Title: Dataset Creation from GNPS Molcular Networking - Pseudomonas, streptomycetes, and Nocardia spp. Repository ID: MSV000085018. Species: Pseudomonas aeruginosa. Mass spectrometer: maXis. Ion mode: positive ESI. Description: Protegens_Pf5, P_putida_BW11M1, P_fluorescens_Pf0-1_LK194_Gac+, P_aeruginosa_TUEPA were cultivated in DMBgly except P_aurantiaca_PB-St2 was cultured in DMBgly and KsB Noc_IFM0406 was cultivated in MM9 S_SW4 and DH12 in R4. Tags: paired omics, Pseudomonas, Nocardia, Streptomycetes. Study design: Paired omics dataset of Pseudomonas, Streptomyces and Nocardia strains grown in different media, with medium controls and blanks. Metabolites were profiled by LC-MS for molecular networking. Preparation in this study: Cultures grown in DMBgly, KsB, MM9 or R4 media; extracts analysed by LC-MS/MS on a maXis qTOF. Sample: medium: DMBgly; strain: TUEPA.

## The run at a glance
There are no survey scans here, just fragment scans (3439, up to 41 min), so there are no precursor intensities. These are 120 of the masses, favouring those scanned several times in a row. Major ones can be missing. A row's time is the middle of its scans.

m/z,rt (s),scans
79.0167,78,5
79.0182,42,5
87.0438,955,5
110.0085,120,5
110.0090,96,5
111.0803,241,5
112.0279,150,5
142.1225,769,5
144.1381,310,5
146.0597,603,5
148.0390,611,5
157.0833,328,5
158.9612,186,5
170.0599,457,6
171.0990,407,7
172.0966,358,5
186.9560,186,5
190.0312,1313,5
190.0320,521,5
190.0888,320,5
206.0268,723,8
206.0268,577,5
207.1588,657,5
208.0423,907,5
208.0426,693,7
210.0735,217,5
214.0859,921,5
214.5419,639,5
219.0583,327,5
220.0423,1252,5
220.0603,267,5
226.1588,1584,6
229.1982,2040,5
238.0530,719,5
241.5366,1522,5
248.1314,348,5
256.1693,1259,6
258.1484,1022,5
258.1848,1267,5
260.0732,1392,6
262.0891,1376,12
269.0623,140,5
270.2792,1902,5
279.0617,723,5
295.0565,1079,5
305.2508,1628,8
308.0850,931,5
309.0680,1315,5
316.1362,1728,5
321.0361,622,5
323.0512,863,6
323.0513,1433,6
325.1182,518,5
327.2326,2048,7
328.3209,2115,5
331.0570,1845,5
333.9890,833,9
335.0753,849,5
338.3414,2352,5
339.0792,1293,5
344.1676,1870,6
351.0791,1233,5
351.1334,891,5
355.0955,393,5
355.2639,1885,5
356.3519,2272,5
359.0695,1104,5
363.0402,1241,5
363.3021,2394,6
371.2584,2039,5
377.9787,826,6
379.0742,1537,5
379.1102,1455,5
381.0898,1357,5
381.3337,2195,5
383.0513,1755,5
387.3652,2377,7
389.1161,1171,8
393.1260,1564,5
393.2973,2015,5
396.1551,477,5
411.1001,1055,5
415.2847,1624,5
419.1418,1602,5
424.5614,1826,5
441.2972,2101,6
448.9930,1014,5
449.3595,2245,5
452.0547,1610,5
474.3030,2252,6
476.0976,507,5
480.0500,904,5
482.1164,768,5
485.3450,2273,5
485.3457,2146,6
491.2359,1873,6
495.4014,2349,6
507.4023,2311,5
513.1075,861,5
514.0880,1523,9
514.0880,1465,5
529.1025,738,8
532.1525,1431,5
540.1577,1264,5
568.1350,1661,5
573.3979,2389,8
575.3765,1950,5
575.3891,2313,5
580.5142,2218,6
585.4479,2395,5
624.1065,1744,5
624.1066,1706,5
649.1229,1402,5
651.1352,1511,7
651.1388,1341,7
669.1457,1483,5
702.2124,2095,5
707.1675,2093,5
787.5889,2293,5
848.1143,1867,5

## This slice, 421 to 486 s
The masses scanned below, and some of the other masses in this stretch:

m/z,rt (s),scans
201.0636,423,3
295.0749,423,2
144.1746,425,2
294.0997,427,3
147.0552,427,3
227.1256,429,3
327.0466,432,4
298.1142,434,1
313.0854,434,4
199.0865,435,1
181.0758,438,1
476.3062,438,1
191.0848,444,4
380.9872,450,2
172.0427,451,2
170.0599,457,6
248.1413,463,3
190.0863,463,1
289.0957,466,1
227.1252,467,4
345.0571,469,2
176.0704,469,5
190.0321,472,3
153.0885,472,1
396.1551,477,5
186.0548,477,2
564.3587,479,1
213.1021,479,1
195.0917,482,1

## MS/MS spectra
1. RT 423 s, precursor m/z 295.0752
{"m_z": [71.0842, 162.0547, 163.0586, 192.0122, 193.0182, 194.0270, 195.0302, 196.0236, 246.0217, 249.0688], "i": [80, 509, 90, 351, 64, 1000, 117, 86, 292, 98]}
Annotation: Formula candidates: C13H15N2O4S+, score 0.19.

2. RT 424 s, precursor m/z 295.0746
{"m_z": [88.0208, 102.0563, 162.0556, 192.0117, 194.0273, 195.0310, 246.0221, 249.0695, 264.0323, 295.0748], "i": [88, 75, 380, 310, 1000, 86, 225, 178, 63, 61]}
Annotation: Mass differences fit CH2O2 to 249.0695. Formula candidates: C13H15N2O4S+, score 0.84. Top candidate: [M+H]+ of C13H14N2O4S. Under C13H15N2O4S+: fragment formulas: 264.0323 C12H10NO4S+, 249.0695 C12H13N2O2S+, 246.0221 C12H8NO3S+, 194.0273 C9H8NO2S+, 192.0117 C9H6NO2S+, 162.0556 C9H8NO2+, 88.0208 C3H6NS+.

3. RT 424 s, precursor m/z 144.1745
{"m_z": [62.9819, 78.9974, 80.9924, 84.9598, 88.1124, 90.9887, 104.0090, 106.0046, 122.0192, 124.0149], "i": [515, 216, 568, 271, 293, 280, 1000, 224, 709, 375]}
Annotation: Ion formula probably C9H22N+. Some main peaks are unassigned, so the spectrum may be mixed.

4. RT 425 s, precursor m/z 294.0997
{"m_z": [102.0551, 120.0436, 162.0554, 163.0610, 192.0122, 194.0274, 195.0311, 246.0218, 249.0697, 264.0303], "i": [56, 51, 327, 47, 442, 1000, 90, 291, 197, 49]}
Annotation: Fragments with one fitting formula: 102.0551 C4H8NO2+. Formula candidates: C11H20NO6S+, score 0.17.

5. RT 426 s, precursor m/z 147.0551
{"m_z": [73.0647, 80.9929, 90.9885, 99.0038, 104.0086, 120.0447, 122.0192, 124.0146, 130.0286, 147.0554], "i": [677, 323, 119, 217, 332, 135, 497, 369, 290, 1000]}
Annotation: Ion C8H7N2O+, likely [M+H]+ of C8H6N2O; structure open. Some main peaks are unassigned, so the spectrum may be mixed.

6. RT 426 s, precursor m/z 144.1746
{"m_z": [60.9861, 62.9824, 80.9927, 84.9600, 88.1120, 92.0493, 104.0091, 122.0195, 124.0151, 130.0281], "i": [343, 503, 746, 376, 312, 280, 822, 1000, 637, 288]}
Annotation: Ion formula probably C9H22N+. Some main peaks are unassigned, so the spectrum may be mixed.

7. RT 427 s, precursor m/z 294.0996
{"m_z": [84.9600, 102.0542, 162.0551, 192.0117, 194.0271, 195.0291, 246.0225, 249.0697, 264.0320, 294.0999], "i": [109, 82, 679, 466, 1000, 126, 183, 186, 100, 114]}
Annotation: Formula candidates: C11H20NO6S+, score 0.10.

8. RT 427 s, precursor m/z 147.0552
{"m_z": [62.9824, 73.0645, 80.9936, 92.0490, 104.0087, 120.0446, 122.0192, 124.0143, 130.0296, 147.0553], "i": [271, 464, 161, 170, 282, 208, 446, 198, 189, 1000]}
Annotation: Ion C8H7N2O+, likely [M+H]+ of C8H6N2O; structure open. Some main peaks are unassigned, so the spectrum may be mixed.

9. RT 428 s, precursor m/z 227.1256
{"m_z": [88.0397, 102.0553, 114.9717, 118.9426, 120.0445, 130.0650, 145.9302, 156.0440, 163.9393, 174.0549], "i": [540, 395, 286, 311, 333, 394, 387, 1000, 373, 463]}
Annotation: Fragments with one fitting formula: 130.0650 C9H8N+.

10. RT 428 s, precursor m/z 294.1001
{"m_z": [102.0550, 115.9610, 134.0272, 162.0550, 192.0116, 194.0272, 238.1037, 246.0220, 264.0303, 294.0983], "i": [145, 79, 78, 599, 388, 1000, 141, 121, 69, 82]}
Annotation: Formula candidates: C11H20NO6S+, score 0.57. Top candidate: [M+H]+ of C11H19NO6S. Under C11H20NO6S+: assigned product ions: 194.0272 C9H8NO2S+, 192.0116 C9H6NO2S+, 162.0550 C9H8NO2+, 134.0272 C4H8NO2S+, 102.0550 C4H8NO2+.

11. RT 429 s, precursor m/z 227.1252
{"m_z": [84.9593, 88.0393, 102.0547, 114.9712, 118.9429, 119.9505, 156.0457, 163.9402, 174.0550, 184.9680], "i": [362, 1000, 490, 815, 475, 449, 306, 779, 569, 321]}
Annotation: No confident match or formula.

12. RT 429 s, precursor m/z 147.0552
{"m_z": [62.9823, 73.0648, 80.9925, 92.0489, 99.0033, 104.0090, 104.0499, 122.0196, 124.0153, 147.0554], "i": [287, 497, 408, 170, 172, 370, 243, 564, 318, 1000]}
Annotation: Ion C8H7N2O+, likely [M+H]+ of C8H6N2O; structure open. Some main peaks are unassigned, so the spectrum may be mixed.

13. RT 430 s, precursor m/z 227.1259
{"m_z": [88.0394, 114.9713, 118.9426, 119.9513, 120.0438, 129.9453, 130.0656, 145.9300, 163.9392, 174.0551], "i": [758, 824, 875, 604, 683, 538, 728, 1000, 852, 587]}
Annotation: Fragments with one fitting formula: 130.0656 C9H8N+.

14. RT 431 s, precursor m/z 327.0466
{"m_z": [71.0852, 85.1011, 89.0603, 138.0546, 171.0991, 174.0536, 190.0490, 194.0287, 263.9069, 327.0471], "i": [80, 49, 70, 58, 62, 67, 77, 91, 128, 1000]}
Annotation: Fragments with one fitting formula: 89.0603 C4H9O2+, 85.1011 C6H13+, 71.0852 C5H11+.

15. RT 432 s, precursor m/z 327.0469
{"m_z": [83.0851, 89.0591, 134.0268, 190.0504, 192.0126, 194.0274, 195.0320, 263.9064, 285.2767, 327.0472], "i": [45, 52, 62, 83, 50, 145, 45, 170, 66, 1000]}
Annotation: Fragments with one fitting formula: 83.0851 C6H11+.

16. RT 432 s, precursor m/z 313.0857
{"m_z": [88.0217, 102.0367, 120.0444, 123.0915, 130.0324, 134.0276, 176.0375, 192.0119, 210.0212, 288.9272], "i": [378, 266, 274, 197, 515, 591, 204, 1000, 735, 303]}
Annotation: Fragments with one fitting formula: 123.0915 C7H11N2+.

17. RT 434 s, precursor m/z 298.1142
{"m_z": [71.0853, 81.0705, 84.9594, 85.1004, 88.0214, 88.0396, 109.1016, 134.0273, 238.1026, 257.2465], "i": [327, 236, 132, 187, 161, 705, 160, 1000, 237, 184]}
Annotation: Fragments with one fitting formula: 88.0396 C3H6NO2+, 81.0705 C6H9+, 71.0853 C5H11+.

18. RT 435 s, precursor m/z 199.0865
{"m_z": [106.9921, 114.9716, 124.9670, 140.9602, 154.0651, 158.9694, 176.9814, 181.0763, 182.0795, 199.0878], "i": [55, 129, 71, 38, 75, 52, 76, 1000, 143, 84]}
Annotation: Ion formula probably C12H11N2O+. Another ion of the same compound would help confirm this. (p = 0.77).
Fragment ions:
199.0878 = C12H11N2O+ (precursor)
181.0763 = C12H9N2+ (loss of H2O)
154.0651 = C11H8N+ (loss of CH3NO)

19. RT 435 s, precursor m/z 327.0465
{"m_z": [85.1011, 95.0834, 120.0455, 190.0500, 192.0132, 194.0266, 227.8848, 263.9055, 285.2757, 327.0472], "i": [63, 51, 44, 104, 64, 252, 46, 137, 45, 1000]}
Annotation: Fragments with one fitting formula: 85.1011 C6H13+.

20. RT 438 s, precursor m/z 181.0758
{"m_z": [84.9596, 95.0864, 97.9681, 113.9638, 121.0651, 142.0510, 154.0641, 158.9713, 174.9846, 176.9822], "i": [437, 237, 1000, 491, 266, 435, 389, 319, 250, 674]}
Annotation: Composition C12H9N2+; not identified further. This scan alone may not settle the call. Some main peaks are unassigned, so the spectrum may be mixed.

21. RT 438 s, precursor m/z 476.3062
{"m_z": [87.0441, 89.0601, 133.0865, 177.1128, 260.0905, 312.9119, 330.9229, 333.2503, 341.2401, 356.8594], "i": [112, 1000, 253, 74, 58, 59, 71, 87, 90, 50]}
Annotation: Likely decaethylene glycol, OCCOCCOCCOCCOCCOCCOCCOCCOCCOCCO (C20H42O11, [M+NH4]+). (p = 0.83).
Chance of each structure for C20H42O11 [M+NH4]+:
decaethylene glycol, OCCOCCOCCOCCOCCOCCOCCOCCOCCOCCO: 0.83
not listed: 0.17
Fragment ions:
177.1128 = C8H17O4+
133.0865 = C6H13O3+
89.0601 = C4H9O2+
87.0441 = C4H7O2+

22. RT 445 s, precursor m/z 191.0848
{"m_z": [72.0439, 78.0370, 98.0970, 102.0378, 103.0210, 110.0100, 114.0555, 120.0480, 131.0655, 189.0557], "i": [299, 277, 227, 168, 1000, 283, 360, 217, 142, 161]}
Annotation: Ion C7H15N2O2S+, likely [M+H]+ of C7H14N2O2S; structure open. (p = 0.94).
Fragment ions:
120.0480 = C4H10NOS+ (loss of C3H5NO)
114.0555 = C5H8NO2+ (loss of C2H7NS)
103.0210 = C4H7OS+ (loss of C3H8N2O)
102.0378 = C4H8NS+ (loss of C3H7NO2)
98.0970 = C6H12N+ (loss of CH3NO2S)
78.0370 = C2H8NS+ (loss of C5H7NO2)
72.0439 = C3H6NO+ (loss of C4H9NOS)

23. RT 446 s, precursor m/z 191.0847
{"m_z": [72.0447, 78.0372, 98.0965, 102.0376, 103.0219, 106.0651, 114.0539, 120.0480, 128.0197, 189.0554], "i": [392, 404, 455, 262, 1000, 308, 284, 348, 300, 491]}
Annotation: Ion C7H15N2O2S+, likely [M+H]+ of C7H14N2O2S; structure open. (p = 0.92). Class: Carboxylic acids and derivatives. This scan alone may not settle the call.
Fragment ions:
120.0480 = C4H10NOS+ (loss of C3H5NO)
106.0651 = C7H8N+
103.0219 = C4H7OS+ (loss of C3H8N2O)
102.0376 = C4H8NS+ (loss of C3H7NO2)
98.0965 = C6H12N+ (loss of CH3NO2S)
78.0372 = C2H8NS+ (loss of C5H7NO2)
72.0447 = C3H6NO+ (loss of C4H9NOS)

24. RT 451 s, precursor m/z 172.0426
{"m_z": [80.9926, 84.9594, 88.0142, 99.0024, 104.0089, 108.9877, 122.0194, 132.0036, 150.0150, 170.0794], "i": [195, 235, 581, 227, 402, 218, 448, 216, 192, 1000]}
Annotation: Ion formula probably C7H10NO2S+. The call may need more than this one scan. Some main peaks are unassigned, so the spectrum may be mixed.

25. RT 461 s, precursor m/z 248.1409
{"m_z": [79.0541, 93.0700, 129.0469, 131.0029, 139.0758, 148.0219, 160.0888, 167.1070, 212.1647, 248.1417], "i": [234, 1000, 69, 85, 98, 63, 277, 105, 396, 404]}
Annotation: Mass differences fit HCl to 212.1647. Fragments with one fitting formula: 167.1070 C10H15O2+, 139.0758 C8H11O2+, 93.0700 C7H9+, 79.0541 C6H7+. Formula candidates: C12H23ClNO2+, score 0.12.

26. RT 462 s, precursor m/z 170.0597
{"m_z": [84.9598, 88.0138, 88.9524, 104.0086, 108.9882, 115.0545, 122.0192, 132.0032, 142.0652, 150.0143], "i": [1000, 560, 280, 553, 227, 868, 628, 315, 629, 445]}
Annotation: Ion C11H8NO+, likely [M+H]+ of C11H7NO; structure open. Some main peaks are unassigned, so the spectrum may be mixed.

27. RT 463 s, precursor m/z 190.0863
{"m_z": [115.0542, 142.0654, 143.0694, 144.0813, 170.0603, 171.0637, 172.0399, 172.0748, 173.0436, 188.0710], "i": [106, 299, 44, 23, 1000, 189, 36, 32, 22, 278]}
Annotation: Ion C11H12NO2+, likely [M+H]+ of C11H11NO2; structure open.

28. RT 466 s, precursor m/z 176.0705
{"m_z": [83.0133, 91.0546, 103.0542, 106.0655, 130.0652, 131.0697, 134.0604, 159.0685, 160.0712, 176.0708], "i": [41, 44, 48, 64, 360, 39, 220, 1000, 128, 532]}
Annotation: Ion C10H10NO2+, likely [M+H]+ of C10H9NO2; structure open. (p = 0.95).
Chance of each structure for C10H9NO2 [M+H]+:
1-hydroxy-2-methylquinolin-4-one, Cc1cc(=O)c2ccccc2n1O: 0.46
not listed: 0.54
Fragment ions:
176.0708 = C10H10NO2+ (precursor)
159.0685 = C10H9NO+•
134.0604 = C8H8NO+ (loss of C2H2O)
130.0652 = C9H8N+ (loss of CH2O2)
106.0655 = C7H8N+ (loss of C3H2O2)
103.0542 = C8H7+ (loss of C2H3NO2)
91.0546 = C7H7+ (loss of C3H3NO2)
83.0133 = C4H3O2+ (loss of C6H7N)

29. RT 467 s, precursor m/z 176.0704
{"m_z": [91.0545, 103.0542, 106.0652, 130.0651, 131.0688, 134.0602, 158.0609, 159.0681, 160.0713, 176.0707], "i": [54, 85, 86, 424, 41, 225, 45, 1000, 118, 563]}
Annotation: Ion C10H10NO2+, likely [M+H]+ of C10H9NO2; structure open. (p = 0.96). Class: Quinolines and derivatives.
Chance of each structure for C10H9NO2 [M+H]+:
1-hydroxy-2-methylquinolin-4-one, Cc1cc(=O)c2ccccc2n1O: 0.46
not listed: 0.54
Fragment ions:
176.0707 = C10H10NO2+ (precursor)
159.0681 = C10H9NO+•
158.0609 = C10H8NO+ (loss of H2O)
134.0602 = C8H8NO+ (loss of C2H2O)
130.0651 = C9H8N+ (loss of CH2O2)
106.0652 = C7H8N+ (loss of C3H2O2)
103.0542 = C8H7+ (loss of C2H3NO2)
91.0545 = C7H7+ (loss of C3H3NO2)

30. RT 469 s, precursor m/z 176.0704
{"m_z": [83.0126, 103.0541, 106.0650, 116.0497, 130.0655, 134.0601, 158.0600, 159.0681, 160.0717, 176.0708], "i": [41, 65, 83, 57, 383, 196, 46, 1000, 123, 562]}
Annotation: Ion C10H10NO2+, likely [M+H]+ of C10H9NO2; structure open. (p = 0.97).
Chance of each structure for C10H9NO2 [M+H]+:
1-hydroxy-2-methylquinolin-4-one, Cc1cc(=O)c2ccccc2n1O: 0.46
not listed: 0.54
Fragment ions:
176.0708 = C10H10NO2+ (precursor)
159.0681 = C10H9NO+•
158.0600 = C10H8NO+ (loss of H2O)
134.0601 = C8H8NO+ (loss of C2H2O)
130.0655 = C9H8N+ (loss of CH2O2)
116.0497 = C8H6N+ (loss of C2H4O2)
106.0650 = C7H8N+ (loss of C3H2O2)
103.0541 = C8H7+ (loss of C2H3NO2)
83.0126 = C4H3O2+ (loss of C6H7N)

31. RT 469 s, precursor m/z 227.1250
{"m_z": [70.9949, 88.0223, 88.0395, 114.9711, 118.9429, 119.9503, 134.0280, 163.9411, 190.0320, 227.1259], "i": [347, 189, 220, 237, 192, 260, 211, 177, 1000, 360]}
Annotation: Ion formula probably C10H20NaO4+. The call may need more than this one scan. Some main peaks are unassigned, so the spectrum may be mixed.

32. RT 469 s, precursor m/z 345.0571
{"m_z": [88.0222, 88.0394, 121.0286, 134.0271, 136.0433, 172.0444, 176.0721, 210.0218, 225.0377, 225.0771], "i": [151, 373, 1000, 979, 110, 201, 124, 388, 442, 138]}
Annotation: Fragments with one fitting formula: 88.0394 C3H6NO2+.

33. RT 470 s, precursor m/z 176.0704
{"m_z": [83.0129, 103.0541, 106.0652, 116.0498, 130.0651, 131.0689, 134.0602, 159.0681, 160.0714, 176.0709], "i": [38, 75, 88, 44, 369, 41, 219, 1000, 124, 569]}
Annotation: Ion C10H10NO2+, likely [M+H]+ of C10H9NO2; structure open. (p = 0.96).
Chance of each structure for C10H9NO2 [M+H]+:
1-hydroxy-2-methylquinolin-4-one, Cc1cc(=O)c2ccccc2n1O: 0.46
not listed: 0.54
Fragment ions:
176.0709 = C10H10NO2+ (precursor)
159.0681 = C10H9NO+•
134.0602 = C8H8NO+ (loss of C2H2O)
130.0651 = C9H8N+ (loss of CH2O2)
116.0498 = C8H6N+ (loss of C2H4O2)
106.0652 = C7H8N+ (loss of C3H2O2)
103.0541 = C8H7+ (loss of C2H3NO2)

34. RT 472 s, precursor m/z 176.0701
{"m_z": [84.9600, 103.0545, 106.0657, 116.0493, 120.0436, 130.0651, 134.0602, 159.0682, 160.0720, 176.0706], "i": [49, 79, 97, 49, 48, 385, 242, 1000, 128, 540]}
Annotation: Ion C10H10NO2+, likely [M+H]+ of C10H9NO2; structure open. (p = 0.95). Class: Quinolines and derivatives.
Chance of each structure for C10H9NO2 [M+H]+:
1-hydroxy-2-methylquinolin-4-one, Cc1cc(=O)c2ccccc2n1O: 0.46
not listed: 0.54
Fragment ions:
176.0706 = C10H10NO2+ (precursor)
159.0682 = C10H9NO+•
134.0602 = C8H8NO+ (loss of C2H2O)
130.0651 = C9H8N+ (loss of CH2O2)
120.0436 = C7H6NO+ (loss of C3H4O)
116.0493 = C8H6N+ (loss of C2H4O2)
106.0657 = C7H8N+ (loss of C3H2O2)
103.0545 = C8H7+ (loss of C2H3NO2)

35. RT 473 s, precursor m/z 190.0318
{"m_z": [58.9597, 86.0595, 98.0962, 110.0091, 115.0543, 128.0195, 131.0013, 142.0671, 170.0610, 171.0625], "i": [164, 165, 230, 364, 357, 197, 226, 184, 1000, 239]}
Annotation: Ion formula probably C10H8NOS+. The call may need more than this one scan. Some main peaks are unassigned, so the spectrum may be mixed.

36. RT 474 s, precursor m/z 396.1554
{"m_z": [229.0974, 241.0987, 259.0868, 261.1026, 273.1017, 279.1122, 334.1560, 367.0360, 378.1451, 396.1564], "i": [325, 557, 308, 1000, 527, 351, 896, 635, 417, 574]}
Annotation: Ion C21H22N3O5+, likely [M+H]+ of C21H21N3O5; structure open. (p = 0.90).
Fragment ions:
396.1564 = C21H22N3O5+ (precursor)
378.1451 = C21H20N3O4+ (loss of H2O)
334.1560 = C20H20N3O2+ (loss of CH2O3)
279.1122 = C17H15N2O2+ (loss of C4H7NO3)
273.1017 = C18H13N2O+ (loss of C3H9NO4)
261.1026 = C17H13N2O+ (loss of C4H9NO4)
259.0868 = C17H11N2O+ (loss of C4H11NO4)
229.0974 = C13H13N2O2+ (loss of C8H9NO3)

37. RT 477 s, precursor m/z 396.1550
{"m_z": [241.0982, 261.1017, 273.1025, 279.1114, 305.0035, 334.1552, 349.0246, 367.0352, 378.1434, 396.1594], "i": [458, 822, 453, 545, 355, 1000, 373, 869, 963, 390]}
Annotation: Ion C21H22N3O5+, likely [M+H]+ of C21H21N3O5; structure open. (p = 0.89).
Fragment ions:
396.1594 = C21H22N3O5+ (precursor)
334.1552 = C20H20N3O2+ (loss of CH2O3)
279.1114 = C14H17NO5+•
273.1025 = C18H13N2O+ (loss of C3H9NO4)
261.1017 = C17H13N2O+ (loss of C4H9NO4)
241.0982 = C14H13N2O2+ (loss of C7H9NO3)

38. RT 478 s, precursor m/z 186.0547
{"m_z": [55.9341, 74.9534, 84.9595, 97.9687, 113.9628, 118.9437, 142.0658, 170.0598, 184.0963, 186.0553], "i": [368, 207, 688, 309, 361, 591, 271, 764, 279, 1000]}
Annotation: Ion formula probably C11H8NO2+. Some main peaks are unassigned, so the spectrum may be mixed.

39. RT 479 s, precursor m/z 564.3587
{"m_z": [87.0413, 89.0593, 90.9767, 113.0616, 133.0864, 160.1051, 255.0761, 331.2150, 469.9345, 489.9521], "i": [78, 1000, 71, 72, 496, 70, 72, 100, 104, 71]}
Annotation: Likely dodecaethylene glycol, OCCOCCOCCOCCOCCOCCOCCOCCOCCOCCOCCOCCO (C24H50O13, [M+NH4]+). (p = 0.83).
Chance of each structure for C24H50O13 [M+NH4]+:
dodecaethylene glycol, OCCOCCOCCOCCOCCOCCOCCOCCOCCOCCOCCOCCO: 0.83
not listed: 0.17
Fragment ions:
133.0864 = C6H13O3+
89.0593 = C4H9O2+

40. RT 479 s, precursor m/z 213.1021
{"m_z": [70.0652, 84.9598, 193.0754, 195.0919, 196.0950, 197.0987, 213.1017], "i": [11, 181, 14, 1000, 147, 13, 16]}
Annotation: Ion C13H13N2O+, likely [M+H]+ of C13H12N2O; structure open. (p = 0.95).
Chance of each structure for C13H12N2O [M+H]+:
Cordysinin C, CC(O)c1nccc2c1[nH]c1ccccc12: 0.08
2-(9H-beta-Carbolin-1-yl)ethanol, OCCc1nccc2c1[nH]c1ccccc12: 0.06
1-(1H-perimidin-2-yl)ethanol, CC(O)C1=Nc2cccc3cccc(c23)N1: 0.04
1-(9H-pyrido[3,4-b]indol-3-yl)ethanol, CC(O)c1cc2c(cn1)[nH]c1ccccc12: 0.03
not listed: 0.79
Fragment ions:
213.1017 = C13H13N2O+ (precursor)
195.0919 = C13H11N2+ (loss of H2O)

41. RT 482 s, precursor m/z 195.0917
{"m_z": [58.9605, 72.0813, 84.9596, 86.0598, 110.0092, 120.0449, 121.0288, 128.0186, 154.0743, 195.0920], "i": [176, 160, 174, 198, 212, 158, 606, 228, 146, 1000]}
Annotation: Ion formula probably C13H11N2+. This scan alone may not settle the call. Some main peaks are unassigned, so the spectrum may be mixed.

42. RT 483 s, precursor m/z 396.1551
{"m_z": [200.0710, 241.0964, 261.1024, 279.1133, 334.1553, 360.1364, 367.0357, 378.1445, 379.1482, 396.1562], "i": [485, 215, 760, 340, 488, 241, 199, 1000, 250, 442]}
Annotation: Ion C21H22N3O5+, likely [M+H]+ of C21H21N3O5; structure open. (p = 0.91).
Fragment ions:
396.1562 = C21H22N3O5+ (precursor)
378.1445 = C21H20N3O4+ (loss of H2O)
334.1553 = C20H20N3O2+ (loss of CH2O3)
279.1133 = C17H15N2O2+ (loss of C4H7NO3)
261.1024 = C17H13N2O+ (loss of C4H9NO4)
241.0964 = C14H13N2O2+ (loss of C7H9NO3)
200.0710 = C12H10NO2+ (loss of C9H12N2O3)

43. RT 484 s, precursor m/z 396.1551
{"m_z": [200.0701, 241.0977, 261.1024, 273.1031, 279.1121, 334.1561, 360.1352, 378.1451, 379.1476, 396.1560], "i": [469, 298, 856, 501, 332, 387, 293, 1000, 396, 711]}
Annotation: Ion C21H22N3O5+, likely [M+H]+ of C21H21N3O5; structure open. (p = 0.91).
Fragment ions:
396.1560 = C21H22N3O5+ (precursor)
378.1451 = C21H20N3O4+ (loss of H2O)
360.1352 = C21H18N3O3+ (loss of 2 H2O)
334.1561 = C20H20N3O2+ (loss of CH2O3)
279.1121 = C17H15N2O2+ (loss of C4H7NO3)
273.1031 = C18H13N2O+ (loss of C3H9NO4)
261.1024 = C17H13N2O+ (loss of C4H9NO4)
241.0977 = C14H13N2O2+ (loss of C7H9NO3)
200.0701 = C12H10NO2+ (loss of C9H12N2O3)

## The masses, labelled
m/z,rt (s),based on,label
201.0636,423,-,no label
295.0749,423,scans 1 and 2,no label
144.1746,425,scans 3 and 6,tentatively C9H22N+ (the spectrum may be mixed)
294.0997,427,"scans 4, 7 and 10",no label
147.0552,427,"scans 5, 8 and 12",probably C8H6N2O [M+H]+ (the spectrum may be mixed)
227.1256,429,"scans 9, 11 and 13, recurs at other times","no label (perhaps background, or a peak's tail)"
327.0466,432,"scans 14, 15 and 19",no label
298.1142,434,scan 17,no label
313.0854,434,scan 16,no label
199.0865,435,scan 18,tentatively C12H11N2O+
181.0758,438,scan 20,probably C12H9N2+ (the spectrum may be mixed)
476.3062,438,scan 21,"likely decaethylene glycol, C20H42O11 [M+NH4]+, usually a lab contaminant"
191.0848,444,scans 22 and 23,probably C7H14N2O2S [M+H]+
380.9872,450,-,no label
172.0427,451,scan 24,tentatively C7H10NO2S+ (the spectrum may be mixed)
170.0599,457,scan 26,probably C11H7NO [M+H]+ (the spectrum may be mixed)
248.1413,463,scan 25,no label
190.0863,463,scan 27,probably C11H11NO2 [M+H]+
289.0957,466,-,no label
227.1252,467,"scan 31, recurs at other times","tentatively C10H20NaO4+ (the spectrum may be mixed) (perhaps background, or a peak's tail)"
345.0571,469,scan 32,no label
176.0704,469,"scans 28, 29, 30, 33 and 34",probably C10H9NO2 [M+H]+
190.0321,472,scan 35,tentatively C10H8NOS+ (the spectrum may be mixed)
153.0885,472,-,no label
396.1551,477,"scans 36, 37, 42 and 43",probably C21H21N3O5 [M+H]+
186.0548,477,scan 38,tentatively C11H8NO2+ (the spectrum may be mixed)
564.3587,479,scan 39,"likely dodecaethylene glycol, C24H50O13 [M+NH4]+, usually a lab contaminant"
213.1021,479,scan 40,probably C13H12N2O [M+H]+
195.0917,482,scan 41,tentatively C13H11N2+ (the spectrum may be mixed)